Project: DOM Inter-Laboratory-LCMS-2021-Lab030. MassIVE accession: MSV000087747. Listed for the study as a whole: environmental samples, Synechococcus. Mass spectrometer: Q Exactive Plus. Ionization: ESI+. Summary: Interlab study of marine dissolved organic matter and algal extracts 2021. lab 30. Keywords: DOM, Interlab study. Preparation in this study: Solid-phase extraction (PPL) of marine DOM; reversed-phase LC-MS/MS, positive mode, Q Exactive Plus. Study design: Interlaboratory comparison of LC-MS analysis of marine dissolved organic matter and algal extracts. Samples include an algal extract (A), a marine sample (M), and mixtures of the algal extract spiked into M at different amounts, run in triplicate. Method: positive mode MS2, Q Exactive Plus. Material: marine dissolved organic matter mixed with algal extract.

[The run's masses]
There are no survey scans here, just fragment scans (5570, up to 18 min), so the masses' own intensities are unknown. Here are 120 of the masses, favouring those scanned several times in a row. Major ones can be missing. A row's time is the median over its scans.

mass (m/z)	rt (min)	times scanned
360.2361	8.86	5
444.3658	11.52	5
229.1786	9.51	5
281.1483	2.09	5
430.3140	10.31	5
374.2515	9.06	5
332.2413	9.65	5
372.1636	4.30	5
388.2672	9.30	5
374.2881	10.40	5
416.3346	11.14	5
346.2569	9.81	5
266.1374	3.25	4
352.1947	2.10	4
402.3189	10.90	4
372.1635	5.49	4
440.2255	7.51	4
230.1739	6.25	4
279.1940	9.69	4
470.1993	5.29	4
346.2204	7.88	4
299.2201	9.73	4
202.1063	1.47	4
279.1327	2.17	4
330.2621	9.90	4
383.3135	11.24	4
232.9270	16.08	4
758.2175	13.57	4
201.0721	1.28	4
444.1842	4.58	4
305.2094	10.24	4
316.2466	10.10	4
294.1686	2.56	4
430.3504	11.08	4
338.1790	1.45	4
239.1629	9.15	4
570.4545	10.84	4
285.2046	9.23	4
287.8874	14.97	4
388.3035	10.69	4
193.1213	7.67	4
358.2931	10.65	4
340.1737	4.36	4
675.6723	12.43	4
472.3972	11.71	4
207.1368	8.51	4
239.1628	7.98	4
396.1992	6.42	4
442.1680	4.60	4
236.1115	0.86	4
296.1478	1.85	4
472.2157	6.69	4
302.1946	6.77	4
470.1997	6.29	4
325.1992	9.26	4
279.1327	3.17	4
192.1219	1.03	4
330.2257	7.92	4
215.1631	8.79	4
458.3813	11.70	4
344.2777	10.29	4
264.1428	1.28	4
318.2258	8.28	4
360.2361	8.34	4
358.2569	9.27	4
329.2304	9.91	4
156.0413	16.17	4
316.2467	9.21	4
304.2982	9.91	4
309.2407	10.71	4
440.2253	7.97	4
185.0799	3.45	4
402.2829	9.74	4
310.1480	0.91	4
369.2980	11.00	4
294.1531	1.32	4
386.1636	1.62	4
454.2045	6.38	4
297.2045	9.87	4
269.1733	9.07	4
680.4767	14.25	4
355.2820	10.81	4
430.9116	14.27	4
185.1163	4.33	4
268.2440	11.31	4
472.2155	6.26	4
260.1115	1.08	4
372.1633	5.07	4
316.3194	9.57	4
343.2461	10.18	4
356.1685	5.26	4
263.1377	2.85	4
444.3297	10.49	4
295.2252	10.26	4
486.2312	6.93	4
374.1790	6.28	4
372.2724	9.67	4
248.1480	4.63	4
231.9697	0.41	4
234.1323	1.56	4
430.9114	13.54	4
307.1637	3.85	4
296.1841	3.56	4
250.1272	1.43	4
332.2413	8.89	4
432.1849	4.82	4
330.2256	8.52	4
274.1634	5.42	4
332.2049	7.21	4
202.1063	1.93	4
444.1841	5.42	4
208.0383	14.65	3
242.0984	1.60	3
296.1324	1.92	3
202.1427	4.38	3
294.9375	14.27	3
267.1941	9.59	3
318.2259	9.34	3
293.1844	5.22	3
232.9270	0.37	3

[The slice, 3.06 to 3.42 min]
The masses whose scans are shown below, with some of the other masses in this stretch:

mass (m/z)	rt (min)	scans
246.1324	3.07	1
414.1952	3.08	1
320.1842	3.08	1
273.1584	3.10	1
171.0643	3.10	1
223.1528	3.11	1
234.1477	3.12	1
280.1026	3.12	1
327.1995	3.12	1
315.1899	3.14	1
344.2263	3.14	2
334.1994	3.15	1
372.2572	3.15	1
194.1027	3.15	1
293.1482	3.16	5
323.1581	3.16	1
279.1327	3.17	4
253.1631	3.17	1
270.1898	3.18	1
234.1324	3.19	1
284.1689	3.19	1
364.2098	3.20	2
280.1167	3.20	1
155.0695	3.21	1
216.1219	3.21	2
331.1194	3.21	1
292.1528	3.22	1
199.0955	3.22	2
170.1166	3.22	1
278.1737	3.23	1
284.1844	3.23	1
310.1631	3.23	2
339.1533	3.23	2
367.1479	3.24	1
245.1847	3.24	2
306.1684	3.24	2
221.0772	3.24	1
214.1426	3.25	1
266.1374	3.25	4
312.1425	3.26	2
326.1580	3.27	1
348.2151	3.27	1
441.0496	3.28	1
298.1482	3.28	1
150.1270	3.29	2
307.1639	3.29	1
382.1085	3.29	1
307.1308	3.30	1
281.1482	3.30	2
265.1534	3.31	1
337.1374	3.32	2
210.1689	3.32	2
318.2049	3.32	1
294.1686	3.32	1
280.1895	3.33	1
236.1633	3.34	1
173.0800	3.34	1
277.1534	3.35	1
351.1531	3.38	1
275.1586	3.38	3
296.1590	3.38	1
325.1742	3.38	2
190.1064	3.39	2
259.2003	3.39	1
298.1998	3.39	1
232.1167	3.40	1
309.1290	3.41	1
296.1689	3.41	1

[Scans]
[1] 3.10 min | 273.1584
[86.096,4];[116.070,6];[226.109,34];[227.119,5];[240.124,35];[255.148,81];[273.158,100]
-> C16H21N2O2+; most likely C16H20N2O2 as [M+H]+. No structure assigned. Confidence 0.93.
Peak formulas, by exact mass:
273.158: precursor
255.148: C16H19N2O+ (loss of H2O)
240.124: C15H16N2O+•
226.109: C14H14N2O+•
116.070: C5H10NO2+
86.096: C5H12N+

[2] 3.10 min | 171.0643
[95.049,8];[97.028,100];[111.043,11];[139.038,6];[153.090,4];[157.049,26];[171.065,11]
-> Composition C8H11O4+; not identified further. Confidence 1.00.
Peak formulas, by exact mass:
171.065: precursor
157.049: C7H9O4+ (loss of CH2)
139.038: C7H7O3+ (loss of CH4O)
111.043: C6H7O2+ (loss of C2H4O2)
97.028: C5H5O2+ (loss of C3H6O2)
95.049: C6H7O+ (loss of C2H4O3)

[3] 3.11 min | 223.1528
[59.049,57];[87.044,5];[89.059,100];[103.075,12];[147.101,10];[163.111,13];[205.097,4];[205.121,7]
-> Likely Tetraglyme, COCCOCCOCCOCCOC or a close isomer (C10H22O5, [M+H]+). Confidence 0.70. Class: Organooxygen compounds.
Peak formulas, by exact mass:
147.101: C7H15O3+ (loss of C3H8O2)
103.075: C5H11O2+
89.059: C4H9O2+
87.044: C4H7O2+
59.049: C3H7O+
Possible structures for C10H22O5 [M+H]+ (probability):
Tetraglyme, COCCOCCOCCOCCOC: 38%
CC(O)COC(C)COCCOCCO (in silico): 4%
none of these: 58%

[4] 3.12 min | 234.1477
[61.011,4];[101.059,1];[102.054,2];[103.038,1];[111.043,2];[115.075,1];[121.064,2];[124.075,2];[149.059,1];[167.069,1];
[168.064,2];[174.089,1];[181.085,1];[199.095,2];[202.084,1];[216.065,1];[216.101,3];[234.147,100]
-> Best ion formula, uncertain: C14H20NO2+. This scan alone may not settle the call.

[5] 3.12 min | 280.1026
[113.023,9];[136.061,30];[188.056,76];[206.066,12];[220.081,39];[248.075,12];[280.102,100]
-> C11H14N5O4+; most likely C11H13N5O4 as [M+H]+. No structure assigned. Confidence 0.97. Class: Carboxylic acids and derivatives.
Peak formulas, by exact mass:
280.102: precursor
220.081: C9H10N5O2+ (loss of C2H4O2)
206.066: C8H8N5O2+ (loss of C3H6O2)
188.056: C8H6N5O+ (loss of C3H8O3)
136.061: C5H6N5+
113.023: C5H5O3+
Possible structures for C11H13N5O4 [M+H]+ (probability):
COC(=O)CC(Nc1ncnc2nc[nH]c12)C(=O)OC (in silico): 17%
none of these: 83%

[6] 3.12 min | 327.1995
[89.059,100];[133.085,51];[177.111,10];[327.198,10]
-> Composition C14H31O8+; not identified further. Confidence 1.00. Class: Organooxygen compounds.
Peak formulas, by exact mass:
327.198: precursor
177.111: C8H17O4+
133.085: C6H13O3+
89.059: C4H9O2+

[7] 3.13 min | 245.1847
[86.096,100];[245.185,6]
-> C12H25N2O3+; most likely C12H24N2O3 as [M+H]+. No structure assigned. Confidence 0.98. Class: Carboxylic acids and derivatives.
Peak formulas, by exact mass:
245.185: precursor
86.096: C5H12N+
Possible structures for C12H24N2O3 [M+H]+ (probability):
Isoleucylisoleucine, CCC(C)C(N)C(=O)NC(C(=O)O)C(C)CC: 6%
Leucylleucine, CC(C)CC(N)C(=O)NC(CC(C)C)C(=O)O: 5%
H-Leu-Ile-OH, CCC(C)C(NC(=O)C(N)CC(C)C)C(=O)O: 5%
H-Ile-Leu-OH, CCC(C)C(N)C(=O)NC(CC(C)C)C(=O)O: 4%
none of these: 80%

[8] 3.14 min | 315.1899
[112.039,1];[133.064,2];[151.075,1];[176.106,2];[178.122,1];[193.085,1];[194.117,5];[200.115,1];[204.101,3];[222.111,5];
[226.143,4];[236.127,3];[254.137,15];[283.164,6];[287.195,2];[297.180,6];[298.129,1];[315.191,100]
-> Best ion formula, uncertain: C15H27N2O5+. Confidence 0.67.
Peak formulas, by exact mass:
315.191: precursor
297.180: C15H25N2O4+ (loss of H2O)
287.195: C14H27N2O4+ (loss of CO)
283.164: C14H23N2O4+ (loss of CH4O)
254.137: C13H20NO4+ (loss of C2H7NO)
236.127: C13H18NO3+
226.143: C12H20NO3+ (loss of C3H7NO2)
222.111: C12H16NO3+
204.101: C12H14NO2+
194.117: C11H16NO2+
178.122: C11H16NO+
151.075: C9H11O2+
133.064: C9H9O+
112.039: C5H6NO2+

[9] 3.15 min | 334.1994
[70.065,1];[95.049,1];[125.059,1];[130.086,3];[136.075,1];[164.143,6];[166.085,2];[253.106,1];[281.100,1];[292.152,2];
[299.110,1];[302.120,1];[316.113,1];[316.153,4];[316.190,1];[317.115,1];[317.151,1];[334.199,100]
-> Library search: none. Formula: undetermined. Neutral losses: H2O to 316.190, C3H6 to 292.152. Low-mass fragments fit 164.143 C11H18N+, 136.075 C8H10NO+, 130.086 C6H12NO2+, 125.059 C7H9O2+, 95.049 C6H7O+, 70.065 C4H8N+. Often a marker: 70.065 (proline immonium); isomers are possible.

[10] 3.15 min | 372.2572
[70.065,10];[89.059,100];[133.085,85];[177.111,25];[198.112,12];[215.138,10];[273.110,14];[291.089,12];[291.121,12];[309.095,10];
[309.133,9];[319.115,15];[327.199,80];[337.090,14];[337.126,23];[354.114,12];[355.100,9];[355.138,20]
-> C16H38NO8+; most likely C16H34O8 as [M+NH4]+. No structure assigned. Confidence 0.81. Class: Organooxygen compounds. This scan alone may not settle the call.
Peak formulas, by exact mass:
327.199: C14H31O8+ (loss of C2H7N)
177.111: C8H17O4+
133.085: C6H13O3+
89.059: C4H9O2+

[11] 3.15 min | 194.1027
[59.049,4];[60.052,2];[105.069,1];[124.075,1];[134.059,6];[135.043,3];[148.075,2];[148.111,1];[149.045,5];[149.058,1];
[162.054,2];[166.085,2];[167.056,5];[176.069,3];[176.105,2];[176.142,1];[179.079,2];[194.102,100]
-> Best ion formula, uncertain: C8H12N5O+.

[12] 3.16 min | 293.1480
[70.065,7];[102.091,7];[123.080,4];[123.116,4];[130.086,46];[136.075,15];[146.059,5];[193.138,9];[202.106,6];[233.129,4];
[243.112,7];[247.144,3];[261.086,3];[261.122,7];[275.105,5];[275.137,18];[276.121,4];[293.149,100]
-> C15H21N2O4+; most likely C15H20N2O4 as [M+H]+. No structure assigned. Confidence 0.75. Class: Carboxylic acids and derivatives.
Peak formulas, by exact mass:
293.149: precursor
276.121: C15H18NO4+ (loss of NH3)
275.137: C15H19N2O3+ (loss of H2O)
261.122: C14H17N2O3+ (loss of CH4O)
243.112: C14H15N2O2+
202.106: C9H16NO4+ (loss of C6H5N)
146.059: C9H8NO+
136.075: C8H10NO+
130.086: C6H12NO2+
123.116: C9H15+
123.080: C8H11O+
102.091: C5H12NO+
70.065: C4H8N+

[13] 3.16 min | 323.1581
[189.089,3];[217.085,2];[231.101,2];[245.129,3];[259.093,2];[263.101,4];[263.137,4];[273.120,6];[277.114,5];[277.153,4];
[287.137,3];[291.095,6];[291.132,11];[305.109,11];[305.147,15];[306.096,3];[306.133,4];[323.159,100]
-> Best ion formula, uncertain: C16H23N2O5+. Confidence 0.81.
Peak formulas, by exact mass:
323.159: precursor
306.133: C16H20NO5+ (loss of NH3)
305.147: C16H21N2O4+ (loss of H2O)
291.132: C15H19N2O4+ (loss of CH4O)
287.137: C16H19N2O3+ (loss of 2 H2O)
277.153: C15H21N2O3+ (loss of CH2O2)
263.137: C14H19N2O3+ (loss of C2H4O2)
263.101: C13H15N2O4+ (loss of C3H8O)
217.085: C13H13O3+
189.089: C12H13O2+

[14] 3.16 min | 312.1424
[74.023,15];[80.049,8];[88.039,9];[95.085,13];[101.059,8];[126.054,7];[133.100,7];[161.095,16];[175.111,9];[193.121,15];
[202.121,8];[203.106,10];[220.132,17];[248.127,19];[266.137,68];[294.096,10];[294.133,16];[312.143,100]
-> Formula C15H21NO6, ion [M+H]+. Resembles 3-Pyrrolidineacetic acid, 2-carboxy-4-[(1Z,3E,5R)-5-carboxy-1-methyl-1,3-hexadien-1-yl]-, (2S,3S,4S)- (C(=O)(O)C1NCC(C(C)=CC=CC(C)C(=O)O)C1CC(=O)O) but not peak for peak; possibly an isomer. (Organic acids and derivatives > Carboxylic acids and derivatives).
Peak formulas, by exact mass:
312.143: precursor
266.137: C14H20NO4+ (loss of CH2O2)
248.127: C14H18NO3+ (loss of CH2O2 + H2O)
220.132: C13H18NO2+ (loss of C2H4O4)
203.106: C13H15O2+
202.121: C13H16NO+
193.121: C12H17O2+
175.111: C12H15O+
161.095: C11H13O+
133.100: C10H13+
126.054: C6H8NO2+
95.085: C7H11+
88.039: C3H6NO2+
80.049: C5H6N+
74.023: C2H4NO2+

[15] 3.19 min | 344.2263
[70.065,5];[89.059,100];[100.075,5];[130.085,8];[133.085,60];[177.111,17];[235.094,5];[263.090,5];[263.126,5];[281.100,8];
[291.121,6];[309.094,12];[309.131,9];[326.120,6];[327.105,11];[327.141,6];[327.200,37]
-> Likely heptaethylene glycol, OCCOCCOCCOCCOCCOCCOCCO or a close isomer (C14H30O8, [M+NH4]+). Confidence 0.88.
Peak formulas, by exact mass:
327.200: C14H31O8+ (loss of NH3)
177.111: C8H17O4+
133.085: C6H13O3+
89.059: C4H9O2+
Possible structures for C14H30O8 [M+NH4]+ (probability):
heptaethylene glycol, OCCOCCOCCOCCOCCOCCOCCO: 14%
none of these: 86%

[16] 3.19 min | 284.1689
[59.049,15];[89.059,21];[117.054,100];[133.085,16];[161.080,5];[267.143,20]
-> [M+NH4]+ of C11H22O7; best candidate, uncertain: COC(=O)COCCOCCOCCOCCO. Confidence 0.69. Class: Carboxylic acids and derivatives.
Peak formulas, by exact mass:
267.143: C11H23O7+ (loss of NH3)
133.085: C6H13O3+
117.054: C5H9O3+
89.059: C4H9O2+
59.049: C3H7O+
Possible structures for C11H22O7 [M+NH4]+ (probability):
COC(=O)COCCOCCOCCOCCO: 69%
none of these: 31%

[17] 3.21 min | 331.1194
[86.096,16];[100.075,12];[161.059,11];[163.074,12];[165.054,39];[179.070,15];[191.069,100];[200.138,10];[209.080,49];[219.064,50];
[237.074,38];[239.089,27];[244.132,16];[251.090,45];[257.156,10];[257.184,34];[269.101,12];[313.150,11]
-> Likely calcium adduct ion: CaC17H23O4+. Confidence 0.51.

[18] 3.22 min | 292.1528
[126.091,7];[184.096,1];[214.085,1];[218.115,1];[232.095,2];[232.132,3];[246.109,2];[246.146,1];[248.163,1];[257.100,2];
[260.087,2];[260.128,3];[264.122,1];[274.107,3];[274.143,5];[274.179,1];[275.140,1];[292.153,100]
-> C16H22NO4+; most likely C16H21NO4 as [M+H]+. No structure assigned. Confidence 0.78.
Peak formulas, by exact mass:
292.153: precursor
264.122: C14H18NO4+ (loss of C2H4)
260.128: C15H18NO3+ (loss of CH4O)
248.163: C15H22NO2+ (loss of CO2)
232.132: C14H18NO2+ (loss of C2H4O2)
232.095: C13H14NO3+ (loss of C3H8O)
218.115: C13H16NO2+ (loss of C3H6O2)
214.085: C13H12NO2+
184.096: C9H14NO3+
126.091: C7H12NO+

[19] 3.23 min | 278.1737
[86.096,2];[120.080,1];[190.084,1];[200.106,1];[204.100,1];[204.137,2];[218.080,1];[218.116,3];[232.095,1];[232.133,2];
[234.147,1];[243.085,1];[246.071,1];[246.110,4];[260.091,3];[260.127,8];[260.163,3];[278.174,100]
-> Best ion formula, uncertain: C16H24NO3+.

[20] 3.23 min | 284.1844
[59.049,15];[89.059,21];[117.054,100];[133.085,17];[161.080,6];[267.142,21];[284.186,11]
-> Best ion formula, uncertain: C15H26NO4+. Confidence 0.70.
Peak formulas, by exact mass:
284.186: precursor
161.080: C7H13O4+
117.054: C5H9O3+
59.049: C3H7O+

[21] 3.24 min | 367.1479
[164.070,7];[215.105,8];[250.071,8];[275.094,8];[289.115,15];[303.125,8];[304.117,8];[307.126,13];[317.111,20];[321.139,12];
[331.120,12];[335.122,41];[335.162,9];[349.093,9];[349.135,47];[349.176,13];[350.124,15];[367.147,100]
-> Best ion formula, uncertain: C17H23N2O7+. The call may need more than this one scan.

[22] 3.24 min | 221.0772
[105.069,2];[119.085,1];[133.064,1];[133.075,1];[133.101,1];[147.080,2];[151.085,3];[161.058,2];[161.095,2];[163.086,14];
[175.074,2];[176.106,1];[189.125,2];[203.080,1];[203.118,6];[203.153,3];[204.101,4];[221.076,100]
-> Best ion formula, uncertain: C10H14NaO4+.

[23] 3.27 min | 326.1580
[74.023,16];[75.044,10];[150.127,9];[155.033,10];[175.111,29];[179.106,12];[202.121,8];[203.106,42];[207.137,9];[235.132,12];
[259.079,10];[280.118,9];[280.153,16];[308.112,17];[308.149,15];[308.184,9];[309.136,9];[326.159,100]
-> C16H24NO6+; most likely C16H23NO6 as [M+H]+. No structure assigned. Confidence 0.88. Class: Carboxylic acids and derivatives. This scan alone may not settle the call.
Peak formulas, by exact mass:
326.159: precursor
280.153: C15H22NO4+ (loss of CH2O2)
235.132: C14H19O3+ (loss of C2H5NO3)
207.137: C13H19O2+
203.106: C13H15O2+
202.121: C13H16NO+
179.106: C11H15O2+
175.111: C12H15O+
155.033: C7H7O4+
150.127: C10H16N+
75.044: C3H7O2+
74.023: C2H4NO2+

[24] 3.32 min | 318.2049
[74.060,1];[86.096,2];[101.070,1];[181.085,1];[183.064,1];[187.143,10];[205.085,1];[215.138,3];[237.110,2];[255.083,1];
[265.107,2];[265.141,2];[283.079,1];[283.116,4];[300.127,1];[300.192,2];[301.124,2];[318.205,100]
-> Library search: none. Formula: undetermined. Low-mass fragments fit 101.070 C4H9N2O+, 86.096 C5H12N+, 74.060 C3H8NO+. Often a marker: 86.096 (leucine or isoleucine immonium); isomers are possible.

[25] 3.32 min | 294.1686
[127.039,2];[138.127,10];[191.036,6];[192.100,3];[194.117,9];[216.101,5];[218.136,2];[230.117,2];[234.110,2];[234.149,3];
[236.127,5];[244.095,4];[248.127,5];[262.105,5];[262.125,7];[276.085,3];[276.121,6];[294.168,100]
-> Best ion formula, uncertain: C16H24NO4+. The call may need more than this one scan. Confidence 0.53.
Peak formulas, by exact mass:
294.168: precursor
248.127: C14H18NO3+ (loss of C2H6O)
236.127: C13H18NO3+ (loss of C3H6O)
230.117: C14H16NO2+
216.101: C13H14NO2+
194.117: C11H16NO2+
192.100: C11H14NO2+
138.127: C9H16N+
127.039: C6H7O3+

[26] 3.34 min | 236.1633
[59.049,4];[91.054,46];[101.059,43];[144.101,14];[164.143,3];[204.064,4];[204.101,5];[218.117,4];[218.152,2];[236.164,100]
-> Composition C14H22NO2+; not identified further. Confidence 0.99.
Peak formulas, by exact mass:
236.164: precursor
218.152: C14H20NO+ (loss of H2O)
164.143: C11H18N+ (loss of C3H4O2)
144.101: C7H14NO2+ (loss of C7H8)
101.059: C5H9O2+
91.054: C7H7+
59.049: C3H7O+
Possible structures (probability):
benzyl-(4-methoxy-4-oxobutyl)-dimethylazanium, COC(=O)CCC[N+](C)(C)Cc1ccccc1 as [M]+: 24%
5-(1-phenylpropan-2-ylamino)pentanoic acid, CC(Cc1ccccc1)NCCCCC(=O)O as [M+H]+: 5%
none of these: 71%

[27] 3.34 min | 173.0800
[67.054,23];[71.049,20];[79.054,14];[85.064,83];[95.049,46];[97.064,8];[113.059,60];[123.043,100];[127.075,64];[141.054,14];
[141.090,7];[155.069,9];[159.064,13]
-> Composition C8H13O4+; not identified further. Confidence 1.00.
Peak formulas, by exact mass:
159.064: C7H11O4+ (loss of CH2)
155.069: C8H11O3+ (loss of H2O)
141.054: C7H9O3+ (loss of CH4O)
127.075: C7H11O2+ (loss of CH2O2)
123.043: C7H7O2+
113.059: C6H9O2+ (loss of C2H4O2)
97.064: C6H9O+ (loss of C2H4O3)
95.049: C6H7O+ (loss of C2H6O3)
85.064: C5H9O+ (loss of C3H4O3)
79.054: C6H7+ (loss of C2H6O4)
71.049: C4H7O+
67.054: C5H7+

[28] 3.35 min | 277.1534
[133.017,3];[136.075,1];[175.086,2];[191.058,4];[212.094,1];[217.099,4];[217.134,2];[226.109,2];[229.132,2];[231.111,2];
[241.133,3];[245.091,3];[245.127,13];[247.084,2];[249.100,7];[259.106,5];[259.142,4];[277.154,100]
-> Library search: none. Formula: undetermined. Neutral losses: H2O to 259.142, CH4O to 245.127, 2 H2O to 241.133, C2H6O to 231.111. Low-mass fragments fit 136.075 C8H10NO+.

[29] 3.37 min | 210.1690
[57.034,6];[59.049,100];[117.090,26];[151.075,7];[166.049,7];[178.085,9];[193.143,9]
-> C9H24NO4+; most likely C9H20O4 as [M+NH4]+. No structure assigned. Confidence 0.92. Class: Organooxygen compounds. This scan alone may not settle the call.
Peak formulas, by exact mass:
193.143: C9H21O4+ (loss of NH3)
117.090: C6H13O2+
59.049: C3H7O+
57.034: C3H5O+

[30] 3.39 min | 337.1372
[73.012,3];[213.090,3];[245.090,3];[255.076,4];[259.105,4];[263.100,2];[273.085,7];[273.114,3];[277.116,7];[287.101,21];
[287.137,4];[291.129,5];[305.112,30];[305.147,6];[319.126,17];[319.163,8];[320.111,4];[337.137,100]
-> Composition C16H21N2O6+; not identified further. Confidence 0.95.
Peak formulas, by exact mass:
337.137: precursor
320.111: C16H18NO6+ (loss of NH3)
305.112: C15H17N2O5+ (loss of CH4O)
287.101: C15H15N2O4+
277.116: C14H17N2O4+ (loss of C2H4O2)
273.085: C14H13N2O4+
263.100: C13H15N2O4+ (loss of C3H6O2)
245.090: C13H13N2O3+ (loss of C3H8O3)
213.090: C14H13O2+

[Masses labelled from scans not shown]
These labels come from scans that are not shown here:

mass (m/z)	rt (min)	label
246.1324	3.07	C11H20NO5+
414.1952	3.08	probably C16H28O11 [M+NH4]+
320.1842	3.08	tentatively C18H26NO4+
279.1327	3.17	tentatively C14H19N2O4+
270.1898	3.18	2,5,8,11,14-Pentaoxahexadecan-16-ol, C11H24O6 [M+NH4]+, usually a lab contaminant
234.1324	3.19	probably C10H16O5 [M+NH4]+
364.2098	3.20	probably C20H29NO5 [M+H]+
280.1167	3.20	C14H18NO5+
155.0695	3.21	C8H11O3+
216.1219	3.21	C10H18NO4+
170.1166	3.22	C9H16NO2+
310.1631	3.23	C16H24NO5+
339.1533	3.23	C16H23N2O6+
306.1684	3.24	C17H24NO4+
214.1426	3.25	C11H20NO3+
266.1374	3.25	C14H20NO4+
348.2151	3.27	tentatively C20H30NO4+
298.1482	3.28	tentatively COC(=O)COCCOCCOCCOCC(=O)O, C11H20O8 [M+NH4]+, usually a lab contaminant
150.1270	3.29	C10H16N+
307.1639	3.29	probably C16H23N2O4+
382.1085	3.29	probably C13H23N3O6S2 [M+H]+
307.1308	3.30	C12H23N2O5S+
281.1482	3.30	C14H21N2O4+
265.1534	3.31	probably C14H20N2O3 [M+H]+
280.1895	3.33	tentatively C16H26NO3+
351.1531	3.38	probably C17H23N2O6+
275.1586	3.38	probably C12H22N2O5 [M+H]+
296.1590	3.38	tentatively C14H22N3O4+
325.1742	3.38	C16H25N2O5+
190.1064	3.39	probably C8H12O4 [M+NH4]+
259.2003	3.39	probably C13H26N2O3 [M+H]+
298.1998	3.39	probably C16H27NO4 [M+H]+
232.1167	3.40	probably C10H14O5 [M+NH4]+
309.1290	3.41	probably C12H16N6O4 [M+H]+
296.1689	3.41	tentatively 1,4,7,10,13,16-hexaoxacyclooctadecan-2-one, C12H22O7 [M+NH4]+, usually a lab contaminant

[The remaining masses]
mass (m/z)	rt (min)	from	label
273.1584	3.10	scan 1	probably C16H20N2O2 [M+H]+
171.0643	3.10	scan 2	C8H11O4+
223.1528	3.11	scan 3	likely Tetraglyme or an isomer, C10H22O5 [M+H]+, usually a lab contaminant
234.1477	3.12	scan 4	tentatively C14H20NO2+
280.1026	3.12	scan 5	probably C11H13N5O4 [M+H]+
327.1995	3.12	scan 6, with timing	probably [M+H]+ of the molecule that gives 344.2263 (likely heptaethylene glycol or an isomer), usually a lab contaminant
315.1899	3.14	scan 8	tentatively C15H27N2O5+
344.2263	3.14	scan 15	likely heptaethylene glycol or an isomer, C14H30O8 [M+NH4]+, usually a lab contaminant
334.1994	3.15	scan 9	unknown
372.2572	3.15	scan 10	probably C16H34O8 [M+NH4]+
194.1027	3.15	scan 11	tentatively C8H12N5O+
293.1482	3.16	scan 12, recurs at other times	probably C15H20N2O4 [M+H]+ (perhaps background, or a peak's tail)
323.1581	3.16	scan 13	tentatively C16H23N2O5+
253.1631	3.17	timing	probably [M+H]+ of the molecule that gives 270.1898 (2,5,8,11,14-Pentaoxahexadecan-16-ol), usually a lab contaminant
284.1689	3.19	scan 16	tentatively COC(=O)COCCOCCOCCOCCO, C11H22O7 [M+NH4]+, usually a lab contaminant
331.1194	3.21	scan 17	probably a calcium adduct ion
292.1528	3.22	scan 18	probably C16H21NO4 [M+H]+
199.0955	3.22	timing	probably [M+H-H2O]+ of the molecule that gives 234.1324 (C10H16O5)
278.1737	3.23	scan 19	tentatively C16H24NO3+
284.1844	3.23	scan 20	tentatively C15H26NO4+
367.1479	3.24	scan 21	tentatively C17H23N2O7+
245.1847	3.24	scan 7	probably C12H24N2O3 [M+H]+
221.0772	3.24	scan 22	tentatively C10H14NaO4+
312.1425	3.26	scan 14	tentatively 3-Pyrrolidineacetic acid, 2-carboxy-4-[(1Z,3E,5R)-5-carboxy-1-methyl-1,3-hexadien-1-yl]-, (2S,3S,4S)- or an isomer, C15H21NO6 [M+H]+
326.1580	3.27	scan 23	probably C16H23NO6 [M+H]+
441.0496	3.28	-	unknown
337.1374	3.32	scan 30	C16H21N2O6+
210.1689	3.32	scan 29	probably C9H20O4 [M+NH4]+
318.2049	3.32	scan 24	unknown
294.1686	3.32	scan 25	tentatively C16H24NO4+
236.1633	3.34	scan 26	C14H22NO2+
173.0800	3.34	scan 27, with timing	probably [M+H]+ of the molecule that gives 190.1064 (C8H12O4)
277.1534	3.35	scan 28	unknown

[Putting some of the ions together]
- At 3.14 min, 2 masses probably come from one molecule, likely heptaethylene glycol or an isomer (C14H30O8), usually a lab contaminant: 344.2263 [M+NH4]+ and 327.1995 [M+H]+.
- At 3.18 min, 2 masses probably come from one molecule, 2,5,8,11,14-Pentaoxahexadecan-16-ol (C11H24O6), usually a lab contaminant: 270.1898 [M+NH4]+ and 253.1631 [M+H]+.
- At 3.19 min, 2 masses probably come from one molecule, C10H16O5: 234.1324 [M+NH4]+ and 199.0955 [M+H-H2O]+.
- At 3.39 min, 2 masses probably come from one molecule, C8H12O4: 190.1064 [M+NH4]+ and 173.0800 [M+H]+.